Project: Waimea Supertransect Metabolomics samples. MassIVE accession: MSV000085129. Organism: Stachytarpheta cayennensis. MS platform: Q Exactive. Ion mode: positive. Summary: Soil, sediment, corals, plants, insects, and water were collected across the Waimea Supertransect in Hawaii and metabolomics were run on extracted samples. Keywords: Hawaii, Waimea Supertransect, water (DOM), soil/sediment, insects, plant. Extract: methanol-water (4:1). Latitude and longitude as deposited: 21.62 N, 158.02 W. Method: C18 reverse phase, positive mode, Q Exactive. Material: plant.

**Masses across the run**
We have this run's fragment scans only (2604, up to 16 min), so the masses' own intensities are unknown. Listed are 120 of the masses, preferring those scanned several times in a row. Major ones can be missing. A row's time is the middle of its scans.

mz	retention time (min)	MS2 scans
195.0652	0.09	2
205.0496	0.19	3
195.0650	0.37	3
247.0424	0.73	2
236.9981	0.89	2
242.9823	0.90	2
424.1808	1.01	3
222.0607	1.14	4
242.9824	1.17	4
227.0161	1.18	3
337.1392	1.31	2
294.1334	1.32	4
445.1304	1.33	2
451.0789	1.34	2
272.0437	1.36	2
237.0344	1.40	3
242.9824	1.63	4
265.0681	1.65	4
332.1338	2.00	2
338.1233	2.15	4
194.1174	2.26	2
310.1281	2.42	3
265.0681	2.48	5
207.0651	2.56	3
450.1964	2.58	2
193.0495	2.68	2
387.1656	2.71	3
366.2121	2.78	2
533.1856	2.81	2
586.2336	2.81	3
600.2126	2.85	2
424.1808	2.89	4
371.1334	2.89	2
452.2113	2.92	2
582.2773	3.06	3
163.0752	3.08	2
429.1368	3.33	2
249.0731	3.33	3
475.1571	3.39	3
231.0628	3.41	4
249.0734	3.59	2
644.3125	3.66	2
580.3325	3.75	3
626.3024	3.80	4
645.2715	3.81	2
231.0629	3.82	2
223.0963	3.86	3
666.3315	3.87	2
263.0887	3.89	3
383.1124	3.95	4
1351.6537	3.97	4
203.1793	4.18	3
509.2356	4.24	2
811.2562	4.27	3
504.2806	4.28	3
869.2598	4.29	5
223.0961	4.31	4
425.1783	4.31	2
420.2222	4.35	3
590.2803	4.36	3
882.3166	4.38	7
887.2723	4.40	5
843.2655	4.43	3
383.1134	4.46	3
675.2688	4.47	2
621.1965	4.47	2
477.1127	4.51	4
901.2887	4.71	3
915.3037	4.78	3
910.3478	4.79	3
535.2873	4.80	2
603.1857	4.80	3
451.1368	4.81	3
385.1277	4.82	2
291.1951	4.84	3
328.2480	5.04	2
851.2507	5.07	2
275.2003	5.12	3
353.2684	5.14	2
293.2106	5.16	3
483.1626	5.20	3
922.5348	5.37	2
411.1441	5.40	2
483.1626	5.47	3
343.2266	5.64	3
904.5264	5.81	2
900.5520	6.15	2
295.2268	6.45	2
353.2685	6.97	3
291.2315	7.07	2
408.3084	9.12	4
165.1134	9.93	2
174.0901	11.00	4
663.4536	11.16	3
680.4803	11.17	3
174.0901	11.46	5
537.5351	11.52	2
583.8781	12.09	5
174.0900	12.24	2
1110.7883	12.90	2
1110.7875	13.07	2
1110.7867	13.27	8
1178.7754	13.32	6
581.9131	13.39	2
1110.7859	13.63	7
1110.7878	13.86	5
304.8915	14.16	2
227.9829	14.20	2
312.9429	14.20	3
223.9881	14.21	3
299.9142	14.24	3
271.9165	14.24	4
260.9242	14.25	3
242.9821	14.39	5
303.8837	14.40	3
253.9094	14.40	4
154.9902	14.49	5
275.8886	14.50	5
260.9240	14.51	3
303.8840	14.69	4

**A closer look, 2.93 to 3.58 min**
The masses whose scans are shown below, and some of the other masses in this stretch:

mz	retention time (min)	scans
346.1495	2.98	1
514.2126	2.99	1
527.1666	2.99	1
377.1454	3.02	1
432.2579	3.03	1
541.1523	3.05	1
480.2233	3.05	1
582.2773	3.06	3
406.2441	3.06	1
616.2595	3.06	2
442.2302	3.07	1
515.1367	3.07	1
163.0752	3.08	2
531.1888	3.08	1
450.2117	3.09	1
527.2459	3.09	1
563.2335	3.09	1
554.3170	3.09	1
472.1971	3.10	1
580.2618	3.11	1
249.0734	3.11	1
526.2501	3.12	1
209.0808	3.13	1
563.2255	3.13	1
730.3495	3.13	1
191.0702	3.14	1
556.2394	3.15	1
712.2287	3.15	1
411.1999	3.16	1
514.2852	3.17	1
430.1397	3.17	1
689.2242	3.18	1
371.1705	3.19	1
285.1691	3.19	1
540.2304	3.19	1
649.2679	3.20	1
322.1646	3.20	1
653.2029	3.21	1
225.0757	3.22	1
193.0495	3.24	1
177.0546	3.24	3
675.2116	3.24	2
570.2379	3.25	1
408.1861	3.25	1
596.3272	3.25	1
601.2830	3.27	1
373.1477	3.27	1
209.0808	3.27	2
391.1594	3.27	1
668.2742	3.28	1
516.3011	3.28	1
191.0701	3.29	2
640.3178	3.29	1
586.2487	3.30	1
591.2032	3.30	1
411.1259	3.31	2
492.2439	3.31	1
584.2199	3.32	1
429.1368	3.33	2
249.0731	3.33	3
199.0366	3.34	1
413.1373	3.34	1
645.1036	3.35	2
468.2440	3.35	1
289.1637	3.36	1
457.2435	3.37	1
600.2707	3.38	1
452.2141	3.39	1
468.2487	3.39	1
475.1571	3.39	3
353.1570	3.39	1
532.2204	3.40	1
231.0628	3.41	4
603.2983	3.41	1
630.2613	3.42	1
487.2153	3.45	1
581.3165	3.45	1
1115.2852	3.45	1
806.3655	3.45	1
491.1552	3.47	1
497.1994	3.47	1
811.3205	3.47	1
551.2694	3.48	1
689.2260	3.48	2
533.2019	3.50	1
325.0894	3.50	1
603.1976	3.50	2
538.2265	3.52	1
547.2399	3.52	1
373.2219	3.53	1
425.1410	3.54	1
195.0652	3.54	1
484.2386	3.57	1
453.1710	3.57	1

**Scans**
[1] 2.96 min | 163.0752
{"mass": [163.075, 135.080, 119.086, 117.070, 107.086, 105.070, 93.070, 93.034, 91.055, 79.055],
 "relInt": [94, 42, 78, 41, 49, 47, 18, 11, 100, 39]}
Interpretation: Composition C10H11O2+; not identified further. Estimated probability 1.00.
Fragment ions:
79.055 = C6H7+ (loss of C4H4O2)
91.055 = C7H7+ (loss of C3H4O2)
93.034 = C6H5O+ (loss of C4H6O)
93.070 = C7H9+ (loss of C3H2O2)
105.070 = C8H9+ (loss of C2H2O2)
107.086 = C8H11+ (loss of C2O2)
117.070 = C9H9+ (loss of CH2O2)
119.086 = C9H11+ (loss of CO2)
135.080 = C9H11O+ (loss of CO)
163.075 = C10H11O2+ (precursor)

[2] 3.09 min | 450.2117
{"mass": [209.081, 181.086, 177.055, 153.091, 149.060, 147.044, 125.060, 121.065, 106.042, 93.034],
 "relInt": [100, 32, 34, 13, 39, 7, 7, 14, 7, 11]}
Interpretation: Likely formula C23H28O8 ([M+NH4]+, ion C23H32NO8+). Estimated probability 0.95.
Fragment ions:
93.034 = C6H5O+
121.065 = C8H9O+
125.060 = C7H9O2+
147.044 = C9H7O2+
149.060 = C9H9O2+
153.091 = C9H13O2+
177.055 = C10H9O3+
181.086 = C10H13O3+
209.081 = C11H13O4+

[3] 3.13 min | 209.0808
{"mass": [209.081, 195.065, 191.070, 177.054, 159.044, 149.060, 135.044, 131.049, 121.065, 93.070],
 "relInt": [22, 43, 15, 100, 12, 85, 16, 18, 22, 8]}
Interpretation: Composition C11H13O4+; not identified further. Estimated probability 1.00.
Fragment ions:
93.070 = C7H9+ (loss of C4H4O4)
121.065 = C8H9O+ (loss of C3H4O3)
131.049 = C9H7O+ (loss of C2H6O3)
135.044 = C8H7O2+ (loss of C3H6O2)
149.060 = C9H9O2+ (loss of C2H4O2)
159.044 = C10H7O2+
177.054 = C10H9O3+ (loss of CH4O)
191.070 = C11H11O3+ (loss of H2O)
195.065 = C10H11O4+ (loss of CH2)
209.081 = C11H13O4+ (precursor)

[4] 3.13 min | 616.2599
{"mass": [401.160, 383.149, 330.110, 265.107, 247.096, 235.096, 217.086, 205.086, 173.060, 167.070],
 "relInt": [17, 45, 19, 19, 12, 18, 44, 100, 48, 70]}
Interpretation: Likely formula C28H38O14 ([M+NH4]+, ion C28H42NO14+). Estimated probability 0.99. Likely class: Lignan glycosides.
Fragment ions:
167.070 = C9H11O3+
173.060 = C11H9O2+
205.086 = C12H13O3+
217.086 = C13H13O3+
235.096 = C13H15O4+
247.096 = C14H15O4+
265.107 = C14H17O5+
330.110 = C18H18O6+•

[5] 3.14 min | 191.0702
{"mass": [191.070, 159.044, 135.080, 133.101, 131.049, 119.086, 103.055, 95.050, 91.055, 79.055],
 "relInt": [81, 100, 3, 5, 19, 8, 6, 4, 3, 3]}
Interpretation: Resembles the [M+H-H2O]+ spectrum of Sinapyl alcohol (COc1cc(C=CCO)cc(OC)c1O, m/z 193.0859); the precursor differs by -H2. That gives C11H11O3+. The formula is firmer than the structure.
Fragment ions:
79.055 = C6H7+ (loss of C5H4O3)
91.055 = C7H7+ (loss of C4H4O3)
95.050 = C6H7O+ (loss of C5H4O2)
103.055 = C8H7+ (loss of C3H4O3)
119.086 = C9H11+ (loss of C2O3)
131.049 = C9H7O+ (loss of C2H4O2)
135.080 = C9H11O+ (loss of C2O2)
159.044 = C10H7O2+ (loss of CH4O)
191.070 = C11H11O3+ (precursor)

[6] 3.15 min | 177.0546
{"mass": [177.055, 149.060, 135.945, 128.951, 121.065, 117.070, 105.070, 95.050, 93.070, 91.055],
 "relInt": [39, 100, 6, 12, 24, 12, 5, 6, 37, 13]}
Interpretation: Composition C10H9O3+; not identified further. Estimated probability 1.00. Likely class: Benzofurans.
Fragment ions:
91.055 = C7H7+ (loss of C3H2O3)
93.070 = C7H9+ (loss of C3O3)
95.050 = C6H7O+ (loss of C4H2O2)
105.070 = C8H9+ (loss of C2O3)
121.065 = C8H9O+ (loss of C2O2)
149.060 = C9H9O2+ (loss of CO)
177.055 = C10H9O3+ (precursor)

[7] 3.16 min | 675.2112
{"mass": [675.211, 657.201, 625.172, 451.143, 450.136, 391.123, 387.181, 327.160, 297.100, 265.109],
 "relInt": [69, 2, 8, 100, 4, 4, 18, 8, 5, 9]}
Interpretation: Best formula C35H27FN8O6 as [M+H]+; not identified further.
Fragment ions:
297.100 = C12H14FN4O4+
391.123 = C29H15N2+
675.211 = C35H28FN8O6+ (precursor)

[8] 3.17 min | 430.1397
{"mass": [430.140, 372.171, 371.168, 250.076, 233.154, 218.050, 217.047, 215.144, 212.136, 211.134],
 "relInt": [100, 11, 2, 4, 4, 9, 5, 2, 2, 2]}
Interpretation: Ion formula probably C17H26NaO11+. What was isolated is the M+1 isotope of that ion.

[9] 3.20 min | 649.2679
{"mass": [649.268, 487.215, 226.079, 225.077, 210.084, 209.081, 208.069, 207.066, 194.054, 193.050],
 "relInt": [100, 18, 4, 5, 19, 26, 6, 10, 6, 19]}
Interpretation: Likely formula C27H46O16 ([M+Na]+, ion C27H46NaO16+). Another ion of the same compound would help confirm this. Estimated probability 0.92.
Fragment ions:
193.050 = C10H9O4+
207.066 = C11H11O4+
209.081 = C11H13O4+
225.077 = C11H13O5+
226.079 = C18H10+•
487.215 = C21H36NaO11+ (loss of C6H10O5)
649.268 = C27H46NaO16+ (precursor)

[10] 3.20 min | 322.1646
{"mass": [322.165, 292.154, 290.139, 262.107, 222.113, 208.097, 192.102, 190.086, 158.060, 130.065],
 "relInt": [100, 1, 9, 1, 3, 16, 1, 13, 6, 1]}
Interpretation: Ion formula probably C17H24NO5+. Estimated probability 0.60.
Fragment ions:
130.065 = C9H8N+ (loss of C8H16O5)
158.060 = C10H8NO+ (loss of C7H16O4)
190.086 = C11H12NO2+ (loss of C6H12O3)
192.102 = C11H14NO2+ (loss of C6H10O3)
208.097 = C11H14NO3+ (loss of C6H10O2)
222.113 = C12H16NO3+ (loss of C5H8O2)
290.139 = C16H20NO4+ (loss of CH4O)
292.154 = C16H22NO4+ (loss of CH2O)
322.165 = C17H24NO5+ (precursor)

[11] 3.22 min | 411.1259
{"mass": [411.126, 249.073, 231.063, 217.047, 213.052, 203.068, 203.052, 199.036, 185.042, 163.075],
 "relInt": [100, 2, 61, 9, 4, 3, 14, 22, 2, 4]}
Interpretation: Level 3: related to the [M+Na]+ ion of Theviridoside, COC(=O)C1=COC(OC2OC(CO)C(O)C(O)C2O)C2C(CO)=CCC12O, with -O (-15.9949 Da). Likely C17H24O10, observed as [M+Na]+. Most simply one oxygen fewer (a deoxy form), position undetermined. Treat the relationship as a lead only.
Fragment ions:
185.042 = C6H10NaO5+
199.036 = C10H8NaO3+
203.052 = C6H12NaO6+
203.068 = C10H12NaO3+
213.052 = C11H10NaO3+ (loss of C6H14O7)
217.047 = C10H10NaO4+ (loss of C7H14O6)
231.063 = C11H12NaO4+ (loss of C6H12O6)
249.073 = C11H14NaO5+ (loss of C6H10O5)
411.126 = C17H24NaO10+ (precursor)

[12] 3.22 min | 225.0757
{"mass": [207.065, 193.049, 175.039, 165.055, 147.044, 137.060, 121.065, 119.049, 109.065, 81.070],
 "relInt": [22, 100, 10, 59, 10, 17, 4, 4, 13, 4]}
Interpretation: Composition C11H13O5+; not identified further. Estimated probability 1.00.
Fragment ions:
109.065 = C7H9O+ (loss of C4H4O4)
137.060 = C8H9O2+ (loss of C3H4O3)
147.044 = C9H7O2+ (loss of C2H6O3)
165.055 = C9H9O3+ (loss of C2H4O2)
175.039 = C10H7O3+
193.049 = C10H9O4+ (loss of CH4O)
207.065 = C11H11O4+ (loss of H2O)

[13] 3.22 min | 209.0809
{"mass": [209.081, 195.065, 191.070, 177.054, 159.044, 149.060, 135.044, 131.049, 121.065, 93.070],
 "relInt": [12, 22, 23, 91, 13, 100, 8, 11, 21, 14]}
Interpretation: Composition C11H13O4+; not identified further. May be an in-source fragment. Estimated probability 1.00.
Fragment ions:
93.070 = C7H9+ (loss of C4H4O4)
121.065 = C8H9O+ (loss of C3H4O3)
131.049 = C9H7O+ (loss of C2H6O3)
135.044 = C8H7O2+ (loss of C3H6O2)
149.060 = C9H9O2+ (loss of C2H4O2)
159.044 = C10H7O2+
177.054 = C10H9O3+ (loss of CH4O)
191.070 = C11H11O3+ (loss of H2O)
195.065 = C10H11O4+ (loss of CH2)
209.081 = C11H13O4+ (precursor)

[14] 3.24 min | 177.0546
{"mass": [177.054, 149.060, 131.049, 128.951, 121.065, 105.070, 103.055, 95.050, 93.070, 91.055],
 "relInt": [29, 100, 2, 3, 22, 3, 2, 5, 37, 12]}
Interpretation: Composition C10H9O3+; not identified further. Estimated probability 1.00. Likely class: Benzofurans.
Fragment ions:
91.055 = C7H7+ (loss of C3H2O3)
93.070 = C7H9+ (loss of C3O3)
95.050 = C6H7O+ (loss of C4H2O2)
121.065 = C8H9O+ (loss of C2O2)
149.060 = C9H9O2+ (loss of CO)
177.054 = C10H9O3+ (precursor)

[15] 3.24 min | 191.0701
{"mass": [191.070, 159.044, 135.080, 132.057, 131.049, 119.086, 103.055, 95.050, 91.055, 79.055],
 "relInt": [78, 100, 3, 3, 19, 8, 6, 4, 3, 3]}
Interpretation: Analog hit: Sinapyl alcohol | COc1cc(C=CCO)cc(OC)c1O | [M+H-H2O]+ | delta -2.0157 | -H2. Ion formula C11H11O3+. The link is tentative.
Fragment ions:
79.055 = C6H7+ (loss of C5H4O3)
91.055 = C7H7+ (loss of C4H4O3)
95.050 = C6H7O+ (loss of C5H4O2)
103.055 = C8H7+ (loss of C3H4O3)
119.086 = C9H11+ (loss of C2O3)
131.049 = C9H7O+ (loss of C2H4O2)
135.080 = C9H11O+ (loss of C2O2)
159.044 = C10H7O2+ (loss of CH4O)
191.070 = C11H11O3+ (precursor)

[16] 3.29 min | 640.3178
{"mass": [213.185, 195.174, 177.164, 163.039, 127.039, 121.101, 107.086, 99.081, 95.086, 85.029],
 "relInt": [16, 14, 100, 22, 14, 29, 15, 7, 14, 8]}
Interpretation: Likely formula C28H46O15 ([M+NH4]+, ion C28H50NO15+). Estimated probability 0.97. Likely class: Prenol lipids.
Fragment ions:
85.029 = C4H5O2+
95.086 = C7H11+
99.081 = C6H11O+
107.086 = C8H11+
121.101 = C9H13+
127.039 = C6H7O3+
163.039 = C9H7O3+
177.164 = C13H21+
195.174 = C13H23O+
213.185 = C13H25O2+

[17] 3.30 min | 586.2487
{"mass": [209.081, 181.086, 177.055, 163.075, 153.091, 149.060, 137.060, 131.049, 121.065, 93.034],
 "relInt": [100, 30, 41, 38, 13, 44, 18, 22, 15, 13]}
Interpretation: Tentatively Citrusin B, COc1cc(C(O)C(CO)Oc2c(OC)cc(C=CCO)cc2OC)ccc1OC1OC(CO)C(O)C(O)C1O or a related isomer (C27H36O13, [M+NH4]+). Estimated probability 0.52.
Fragment ions:
93.034 = C6H5O+
121.065 = C8H9O+
131.049 = C9H7O+
137.060 = C8H9O2+
149.060 = C9H9O2+
153.091 = C9H13O2+
163.075 = C10H11O2+
177.055 = C10H9O3+
181.086 = C10H13O3+
209.081 = C11H13O4+
Structure candidates for C27H36O13 [M+NH4]+, most likely first:
29% Citrusin B, COc1cc(C(O)C(CO)Oc2c(OC)cc(C=CCO)cc2OC)ccc1OC1OC(CO)C(O)C(O)C1O
11% Guaiacylglycerol beta-sinapyl ether 7-O-glucoside, COc1cc(C(OC2OC(CO)C(O)C(O)C2O)C(CO)Oc2c(OC)cc(C=CCO)cc2OC)ccc1O
3% COc1cc(C(O)C(CO)Oc2c(OC)cc(C=CCOC3OC(CO)C(O)C(O)C3O)cc2OC)ccc1O
57% something else

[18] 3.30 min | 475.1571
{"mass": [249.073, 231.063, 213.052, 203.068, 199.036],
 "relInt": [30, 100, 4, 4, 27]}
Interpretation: Composition C22H28NaO10+; not identified further. Estimated probability 0.98. Likely class: Prenol lipids.
Fragment ions:
199.036 = C10H8NaO3+
203.068 = C10H12NaO3+
213.052 = C11H10NaO3+
231.063 = C11H12NaO4+
249.073 = C11H14NaO5+

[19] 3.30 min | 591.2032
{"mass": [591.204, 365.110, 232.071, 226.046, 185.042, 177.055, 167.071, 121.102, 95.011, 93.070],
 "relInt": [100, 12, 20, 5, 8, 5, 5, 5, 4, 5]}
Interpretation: Appears at about the same time as scan 17, and the two masses fit one molecule, C27H36O13, as [M+NH4]+ there and [M+Na]+ here. So this ion is probably C27H36NaO13+.
Fragment ions:
93.070 = C7H9+
95.011 = C3H4NaO2+
121.102 = C9H13+
167.071 = C9H11O3+
177.055 = C10H9O3+
185.042 = C6H10NaO5+
232.071 = C11H13NaO4+•
591.204 = C27H36NaO13+ (precursor)

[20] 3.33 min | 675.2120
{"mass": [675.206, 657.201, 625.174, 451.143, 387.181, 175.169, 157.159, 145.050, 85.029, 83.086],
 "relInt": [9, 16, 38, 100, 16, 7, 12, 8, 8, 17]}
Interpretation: C28H34F3N4O12+ fits the precursor's mass; [M+H]+ of C28H33F3N4O12. Structure not assigned.
Fragment ions:
83.086 = C6H11+
85.029 = C4H5O2+
145.050 = C6H9O4+
157.159 = C10H21O+
175.169 = C10H23O2+
625.174 = C27H28F3N4O10+
657.201 = C28H32F3N4O11+ (loss of H2O)
675.206 = C28H34F3N4O12+ (precursor)

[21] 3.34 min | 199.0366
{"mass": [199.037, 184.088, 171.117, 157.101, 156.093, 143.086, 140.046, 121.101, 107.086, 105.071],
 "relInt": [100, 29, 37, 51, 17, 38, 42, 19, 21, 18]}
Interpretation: Composition C10H8NaO3+; not identified further. Another ion of the same compound would help confirm this.

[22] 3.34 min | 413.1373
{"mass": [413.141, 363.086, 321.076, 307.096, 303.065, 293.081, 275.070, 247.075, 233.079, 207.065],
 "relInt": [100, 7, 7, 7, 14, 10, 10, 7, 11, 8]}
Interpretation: Reads as metal adduct ion. Estimated probability 0.57.

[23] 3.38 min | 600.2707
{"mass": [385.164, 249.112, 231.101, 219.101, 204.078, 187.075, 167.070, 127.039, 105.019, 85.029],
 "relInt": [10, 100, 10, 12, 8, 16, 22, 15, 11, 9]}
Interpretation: By mass alone: 127.039 C6H7O3+, 105.019 C3H5O4+, 85.029 C4H5O2+. Ranked ion formulas (unconfirmed): C34H38N3O7+ 0.13. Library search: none.

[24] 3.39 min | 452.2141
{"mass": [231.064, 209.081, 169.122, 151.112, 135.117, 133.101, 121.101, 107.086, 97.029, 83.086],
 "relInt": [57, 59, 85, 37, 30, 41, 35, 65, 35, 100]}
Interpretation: By mass alone: 169.122 C10H17O2+, 151.112 C10H15O+, 135.117 C10H15+, 133.101 C10H13+, 121.101 C9H13+, 107.086 C8H11+, 97.029 C5H5O2+, 83.086 C6H11+. No formula scored well. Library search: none.

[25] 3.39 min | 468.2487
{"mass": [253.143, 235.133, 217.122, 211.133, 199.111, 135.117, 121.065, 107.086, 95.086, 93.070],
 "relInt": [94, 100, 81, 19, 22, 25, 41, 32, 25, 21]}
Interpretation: Ranked ion formulas (unconfirmed): C26H34N3O5+ 0.65. The first would be C26H33N3O5 as [M+H]+. Under C26H34N3O5+: fragments: 253.143 C14H21O4+, 235.133 C14H19O3+, 217.122 C14H17O2+, 211.133 C12H19O3+, 199.111 C14H15O+, 135.117 C10H15+, 121.065 C8H9O+, 107.086 C8H11+, 95.086 C7H11+, 93.070 C7H9+. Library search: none.

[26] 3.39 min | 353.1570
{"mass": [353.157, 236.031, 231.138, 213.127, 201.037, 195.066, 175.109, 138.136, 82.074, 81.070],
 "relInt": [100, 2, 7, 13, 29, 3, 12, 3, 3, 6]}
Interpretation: Likely formula C16H26O7 ([M+Na]+, ion C16H26NaO7+). Estimated probability 0.94.
Fragment ions:
81.070 = C6H9+
175.109 = C10H16NaO+ (loss of C6H10O6)
195.066 = C10H11O4+
201.037 = C6H10NaO6+ (loss of C10H16O)
213.127 = C15H17O+
231.138 = C15H19O2+
353.157 = C16H26NaO7+ (precursor)

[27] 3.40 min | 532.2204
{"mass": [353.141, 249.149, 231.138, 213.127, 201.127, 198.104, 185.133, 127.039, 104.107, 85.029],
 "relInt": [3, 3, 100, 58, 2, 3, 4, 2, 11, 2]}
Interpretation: Ion formula probably C24H38NO10S+. Estimated probability 0.63.
Fragment ions:
213.127 = C15H17O+
231.138 = C15H19O2+

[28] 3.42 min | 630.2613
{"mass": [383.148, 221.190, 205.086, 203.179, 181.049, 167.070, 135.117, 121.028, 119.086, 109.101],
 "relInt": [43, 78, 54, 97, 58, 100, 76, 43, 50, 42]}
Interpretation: By mass alone: 135.117 C10H15+, 119.086 C9H11+, 109.101 C8H13+. No formula scored well. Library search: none.

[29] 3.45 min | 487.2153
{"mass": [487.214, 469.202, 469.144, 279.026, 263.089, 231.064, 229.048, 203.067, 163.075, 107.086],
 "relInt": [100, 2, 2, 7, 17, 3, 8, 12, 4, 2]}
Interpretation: Likely formula C21H36O11 ([M+Na]+, ion C21H36NaO11+). Another ion of the same compound would help confirm this. Estimated probability 0.91.
Fragment ions:
107.086 = C8H11+
163.075 = C10H11O2+
203.067 = C10H12NaO3+
263.089 = C12H16NaO5+
487.214 = C21H36NaO11+ (precursor)

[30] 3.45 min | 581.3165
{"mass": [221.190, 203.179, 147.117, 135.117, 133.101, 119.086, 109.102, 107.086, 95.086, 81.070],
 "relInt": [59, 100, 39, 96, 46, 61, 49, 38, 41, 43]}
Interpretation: Composition C27H49O13+; not identified further. Estimated probability 0.99.
Fragment ions:
81.070 = C6H9+
95.086 = C7H11+
107.086 = C8H11+
109.102 = C8H13+
119.086 = C9H11+
133.101 = C10H13+
135.117 = C10H15+
147.117 = C11H15+
203.179 = C15H23+
221.190 = C15H25O+

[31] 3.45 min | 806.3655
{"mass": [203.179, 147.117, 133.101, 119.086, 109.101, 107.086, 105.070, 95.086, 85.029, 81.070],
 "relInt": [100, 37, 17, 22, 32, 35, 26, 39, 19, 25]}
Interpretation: By mass alone: 147.117 C11H15+, 133.101 C10H13+, 119.086 C9H11+, 109.101 C8H13+, 107.086 C8H11+, 105.070 C8H9+, 95.086 C7H11+, 85.029 C4H5O2+, 81.070 C6H9+. No formula scored well. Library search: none.

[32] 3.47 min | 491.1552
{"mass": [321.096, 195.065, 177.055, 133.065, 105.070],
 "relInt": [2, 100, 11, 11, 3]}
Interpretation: Ion formula probably C24H27O11+. Estimated probability 0.71.
Fragment ions:
133.065 = C9H9O+
177.055 = C10H9O3+
195.065 = C10H11O4+

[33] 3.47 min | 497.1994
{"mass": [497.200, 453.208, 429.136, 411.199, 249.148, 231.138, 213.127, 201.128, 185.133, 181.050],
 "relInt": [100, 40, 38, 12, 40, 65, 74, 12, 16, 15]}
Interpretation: Likely formula C24H32O11 ([M+H]+, ion C24H33O11+). Estimated probability 0.75.
Fragment ions:
181.050 = C9H9O4+
185.133 = C14H17+
201.128 = C14H17O+
213.127 = C15H17O+
231.138 = C15H19O2+
249.148 = C15H21O3+
497.200 = C24H33O11+ (precursor)

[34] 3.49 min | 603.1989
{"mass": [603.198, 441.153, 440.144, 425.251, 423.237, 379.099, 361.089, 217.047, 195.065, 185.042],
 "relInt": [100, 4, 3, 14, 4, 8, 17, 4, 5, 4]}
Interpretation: No formula scored well. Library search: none.

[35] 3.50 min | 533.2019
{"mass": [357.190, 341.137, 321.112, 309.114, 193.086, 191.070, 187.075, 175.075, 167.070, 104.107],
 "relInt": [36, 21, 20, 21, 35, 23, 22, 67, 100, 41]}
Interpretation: Tentatively COc1cc(C2Oc3c(OC)cc(C=CCO)cc3C2COC2OC(CO)C(O)C(O)C2O)cc(OC)c1O or a related isomer (C27H34O12, [M+H-H2O]+). Estimated probability 0.51. Likely class: 2-arylbenzofuran flavonoids.
Fragment ions:
167.070 = C9H11O3+
175.075 = C11H11O2+
187.075 = C12H11O2+
191.070 = C11H11O3+
193.086 = C11H13O3+
309.114 = C19H17O4+
321.112 = C20H17O4+

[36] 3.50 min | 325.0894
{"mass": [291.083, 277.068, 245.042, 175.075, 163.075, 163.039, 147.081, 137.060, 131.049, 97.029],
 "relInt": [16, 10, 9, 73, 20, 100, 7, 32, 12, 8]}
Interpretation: Ranked ion formulas (unconfirmed): C13H18NaO8+ 0.59; C19H17O3S+ 0.39. The first would be C13H18O8 as [M+Na]+. Under C13H18NaO8+: peaks explained: 277.068 C12H14NaO6+, 175.075 C11H11O2+, 163.075 C10H11O2+, 163.039 C9H7O3+, 147.081 C10H11O+, 137.060 C8H9O2+, 131.049 C9H7O+, 97.029 C5H5O2+. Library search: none.

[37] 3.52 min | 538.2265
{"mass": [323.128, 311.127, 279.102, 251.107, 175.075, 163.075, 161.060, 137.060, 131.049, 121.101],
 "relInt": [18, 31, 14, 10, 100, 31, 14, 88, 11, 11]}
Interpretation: Tentatively COc1cc(C2Oc3c(OC)cc(C=CCO)cc3C2COC2OC(CO)C(O)C(O)C2O)ccc1O or a related isomer (C26H32O11, [M+NH4]+). Estimated probability 0.51. Likely class: 2-arylbenzofuran flavonoids.
Fragment ions:
121.101 = C9H13+
131.049 = C9H7O+
137.060 = C8H9O2+
161.060 = C10H9O2+
163.075 = C10H11O2+
175.075 = C11H11O2+
251.107 = C17H15O2+
279.102 = C18H15O3+
311.127 = C19H19O4+

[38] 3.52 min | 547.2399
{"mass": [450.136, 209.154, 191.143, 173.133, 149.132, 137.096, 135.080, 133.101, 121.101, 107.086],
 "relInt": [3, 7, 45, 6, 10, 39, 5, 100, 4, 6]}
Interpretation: Ion formula probably C25H39O13+. Estimated probability 0.90. Likely class: Fatty Acyls.
Fragment ions:
107.086 = C8H11+
121.101 = C9H13+
133.101 = C10H13+
135.080 = C9H11O+
137.096 = C9H13O+
149.132 = C11H17+
173.133 = C13H17+
191.143 = C13H19O+
209.154 = C13H21O2+

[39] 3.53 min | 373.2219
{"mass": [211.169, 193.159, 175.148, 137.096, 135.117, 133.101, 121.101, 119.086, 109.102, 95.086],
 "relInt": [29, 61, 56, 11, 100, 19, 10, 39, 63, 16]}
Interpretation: Likely formula C19H32O7 ([M+H]+, ion C19H33O7+). Estimated probability 0.98. Likely class: Fatty Acyls.
Fragment ions:
95.086 = C7H11+
109.102 = C8H13+
119.086 = C9H11+
121.101 = C9H13+
133.101 = C10H13+
135.117 = C10H15+
137.096 = C9H13O+
175.148 = C13H19+ (loss of C6H14O7)
193.159 = C13H21O+ (loss of C6H12O6)
211.169 = C13H23O2+ (loss of C6H10O5)
Structure candidates for C19H32O7 [M+H]+, most likely first:
12% CC1=CC(=O)CC(C)(C)C1CCC(C)OC1OC(CO)C(O)C(O)C1O
88% something else

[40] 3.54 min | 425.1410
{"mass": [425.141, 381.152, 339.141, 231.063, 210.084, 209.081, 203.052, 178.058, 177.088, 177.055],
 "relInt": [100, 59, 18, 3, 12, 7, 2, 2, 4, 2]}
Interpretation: Likely formula C18H26O10 ([M+Na]+, ion C18H26NaO10+). This scan alone may not settle the call. Estimated probability 0.83.
Fragment ions:
177.088 = C9H14NaO2+
209.081 = C11H13O4+
231.063 = C11H12NaO4+ (loss of C7H14O6)
339.141 = C15H24NaO7+ (loss of C3H2O3)
381.152 = C17H26NaO8+ (loss of CO2)
425.141 = C18H26NaO10+ (precursor)

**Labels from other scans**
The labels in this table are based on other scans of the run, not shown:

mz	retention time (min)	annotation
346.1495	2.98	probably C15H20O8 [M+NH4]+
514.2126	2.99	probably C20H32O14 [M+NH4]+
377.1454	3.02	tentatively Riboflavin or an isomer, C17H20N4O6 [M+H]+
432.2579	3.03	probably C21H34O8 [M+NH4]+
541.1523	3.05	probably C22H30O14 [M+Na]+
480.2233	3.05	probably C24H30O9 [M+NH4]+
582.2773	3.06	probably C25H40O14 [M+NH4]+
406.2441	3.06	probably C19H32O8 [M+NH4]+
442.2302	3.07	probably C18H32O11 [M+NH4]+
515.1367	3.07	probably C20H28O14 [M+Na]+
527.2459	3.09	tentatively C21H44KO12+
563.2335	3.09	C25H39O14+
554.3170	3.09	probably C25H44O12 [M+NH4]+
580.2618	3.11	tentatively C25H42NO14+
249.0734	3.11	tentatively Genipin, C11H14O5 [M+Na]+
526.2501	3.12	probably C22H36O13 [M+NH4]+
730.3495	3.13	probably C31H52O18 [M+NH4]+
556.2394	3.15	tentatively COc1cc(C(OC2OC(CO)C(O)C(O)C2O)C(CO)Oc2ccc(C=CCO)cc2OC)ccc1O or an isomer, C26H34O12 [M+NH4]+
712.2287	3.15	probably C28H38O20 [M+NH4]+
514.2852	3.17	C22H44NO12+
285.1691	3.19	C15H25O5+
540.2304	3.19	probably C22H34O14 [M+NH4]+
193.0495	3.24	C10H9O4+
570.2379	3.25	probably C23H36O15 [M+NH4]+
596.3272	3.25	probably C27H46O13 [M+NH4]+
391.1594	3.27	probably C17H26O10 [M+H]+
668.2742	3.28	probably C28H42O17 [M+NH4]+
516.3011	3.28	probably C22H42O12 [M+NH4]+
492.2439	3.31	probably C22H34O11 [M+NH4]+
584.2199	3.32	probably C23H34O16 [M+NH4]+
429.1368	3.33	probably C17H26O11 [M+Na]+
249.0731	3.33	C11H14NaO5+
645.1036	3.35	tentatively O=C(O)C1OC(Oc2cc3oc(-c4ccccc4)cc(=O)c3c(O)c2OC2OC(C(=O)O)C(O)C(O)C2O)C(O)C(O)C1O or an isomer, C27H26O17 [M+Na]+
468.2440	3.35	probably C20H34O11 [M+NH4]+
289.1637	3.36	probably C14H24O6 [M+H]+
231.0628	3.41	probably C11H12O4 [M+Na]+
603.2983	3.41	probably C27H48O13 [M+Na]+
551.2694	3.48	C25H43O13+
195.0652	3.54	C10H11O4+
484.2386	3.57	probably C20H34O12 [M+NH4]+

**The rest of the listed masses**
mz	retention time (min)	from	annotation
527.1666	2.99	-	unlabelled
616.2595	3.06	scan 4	probably C28H38O14 [M+NH4]+
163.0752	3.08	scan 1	C10H11O2+
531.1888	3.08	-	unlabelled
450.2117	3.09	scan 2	probably C23H28O8 [M+NH4]+
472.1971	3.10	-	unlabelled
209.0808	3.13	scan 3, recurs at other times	C11H13O4+ (perhaps background, or a peak's tail)
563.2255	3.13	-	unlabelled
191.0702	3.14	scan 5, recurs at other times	C11H11O3+ (perhaps background, or a peak's tail)
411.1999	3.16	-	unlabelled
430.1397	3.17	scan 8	perhaps an isotope peak of C17H26NaO11+
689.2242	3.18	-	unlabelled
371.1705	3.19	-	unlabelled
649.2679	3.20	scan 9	probably C27H46O16 [M+Na]+
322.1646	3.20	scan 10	tentatively C17H24NO5+
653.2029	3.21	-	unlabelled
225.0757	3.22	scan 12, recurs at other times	C11H13O5+ (perhaps background, or a peak's tail)
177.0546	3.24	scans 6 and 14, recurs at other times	C10H9O3+ (perhaps background, or a peak's tail)
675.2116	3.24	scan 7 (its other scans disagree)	probably C35H27FN8O6 [M+H]+
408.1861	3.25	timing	probably [M+NH4]+ of the molecule that gives 391.1594 (C17H26O10)
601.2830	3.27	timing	probably [M+Na]+ of the molecule that gives 596.3272 (C27H46O13)
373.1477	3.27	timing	probably [M+H-H2O]+ of the molecule that gives 391.1594 (C17H26O10)
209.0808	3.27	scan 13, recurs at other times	C11H13O4+ (perhaps background, or a peak's tail)
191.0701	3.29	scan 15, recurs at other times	C11H11O3+ (perhaps background, or a peak's tail)
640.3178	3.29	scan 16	probably C28H46O15 [M+NH4]+
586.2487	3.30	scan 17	tentatively Citrusin B or an isomer, C27H36O13 [M+NH4]+
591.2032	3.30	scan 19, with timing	probably [M+Na]+ of the molecule that gives 586.2487 (tentatively Citrusin B or an isomer)
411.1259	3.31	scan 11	probably C17H24O10 [M+Na]+
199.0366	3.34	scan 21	probably C10H8NaO3+
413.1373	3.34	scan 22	probably a metal adduct ion
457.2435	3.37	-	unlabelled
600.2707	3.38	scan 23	unlabelled
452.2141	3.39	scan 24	unlabelled
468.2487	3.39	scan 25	unlabelled
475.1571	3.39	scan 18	C22H28NaO10+
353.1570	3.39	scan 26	probably C16H26O7 [M+Na]+
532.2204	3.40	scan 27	tentatively C24H38NO10S+
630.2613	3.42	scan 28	unlabelled
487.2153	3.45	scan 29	probably C21H36O11 [M+Na]+
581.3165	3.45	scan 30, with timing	probably [M+H]+ of the molecule that gives 603.2983 (C27H48O13)
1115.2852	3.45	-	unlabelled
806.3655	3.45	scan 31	unlabelled
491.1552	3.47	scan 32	tentatively C24H27O11+
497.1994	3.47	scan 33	probably C24H32O11 [M+H]+
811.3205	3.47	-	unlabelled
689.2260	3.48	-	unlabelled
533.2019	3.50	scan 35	tentatively COc1cc(C2Oc3c(OC)cc(C=CCO)cc3C2COC2OC(CO)C(O)C(O)C2O)cc(OC)c1O or an isomer, C27H34O12 [M+H-H2O]+
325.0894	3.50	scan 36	unlabelled
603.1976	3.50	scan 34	unlabelled
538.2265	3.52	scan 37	tentatively COc1cc(C2Oc3c(OC)cc(C=CCO)cc3C2COC2OC(CO)C(O)C(O)C2O)ccc1O or an isomer, C26H32O11 [M+NH4]+
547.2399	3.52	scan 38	tentatively C25H39O13+
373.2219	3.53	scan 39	probably C19H32O7 [M+H]+
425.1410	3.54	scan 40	probably C18H26O10 [M+Na]+
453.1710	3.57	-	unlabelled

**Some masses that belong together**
- At 3.25 min, 2 masses probably come from one molecule, C27H46O13: 596.3272 [M+NH4]+ and 601.2830 [M+Na]+.
- At 3.27 min, 3 masses probably come from one molecule, C17H26O10: 391.1594 [M+H]+, 408.1861 [M+NH4]+ and 373.1477 [M+H-H2O]+.
- At 3.30 min, 2 masses probably come from one molecule, tentatively Citrusin B or an isomer (C27H36O13): 586.2487 [M+NH4]+ and 591.2032 [M+Na]+.
- At 3.41 min, 2 masses probably come from one molecule, C27H48O13: 603.2983 [M+Na]+ and 581.3165 [M+H]+.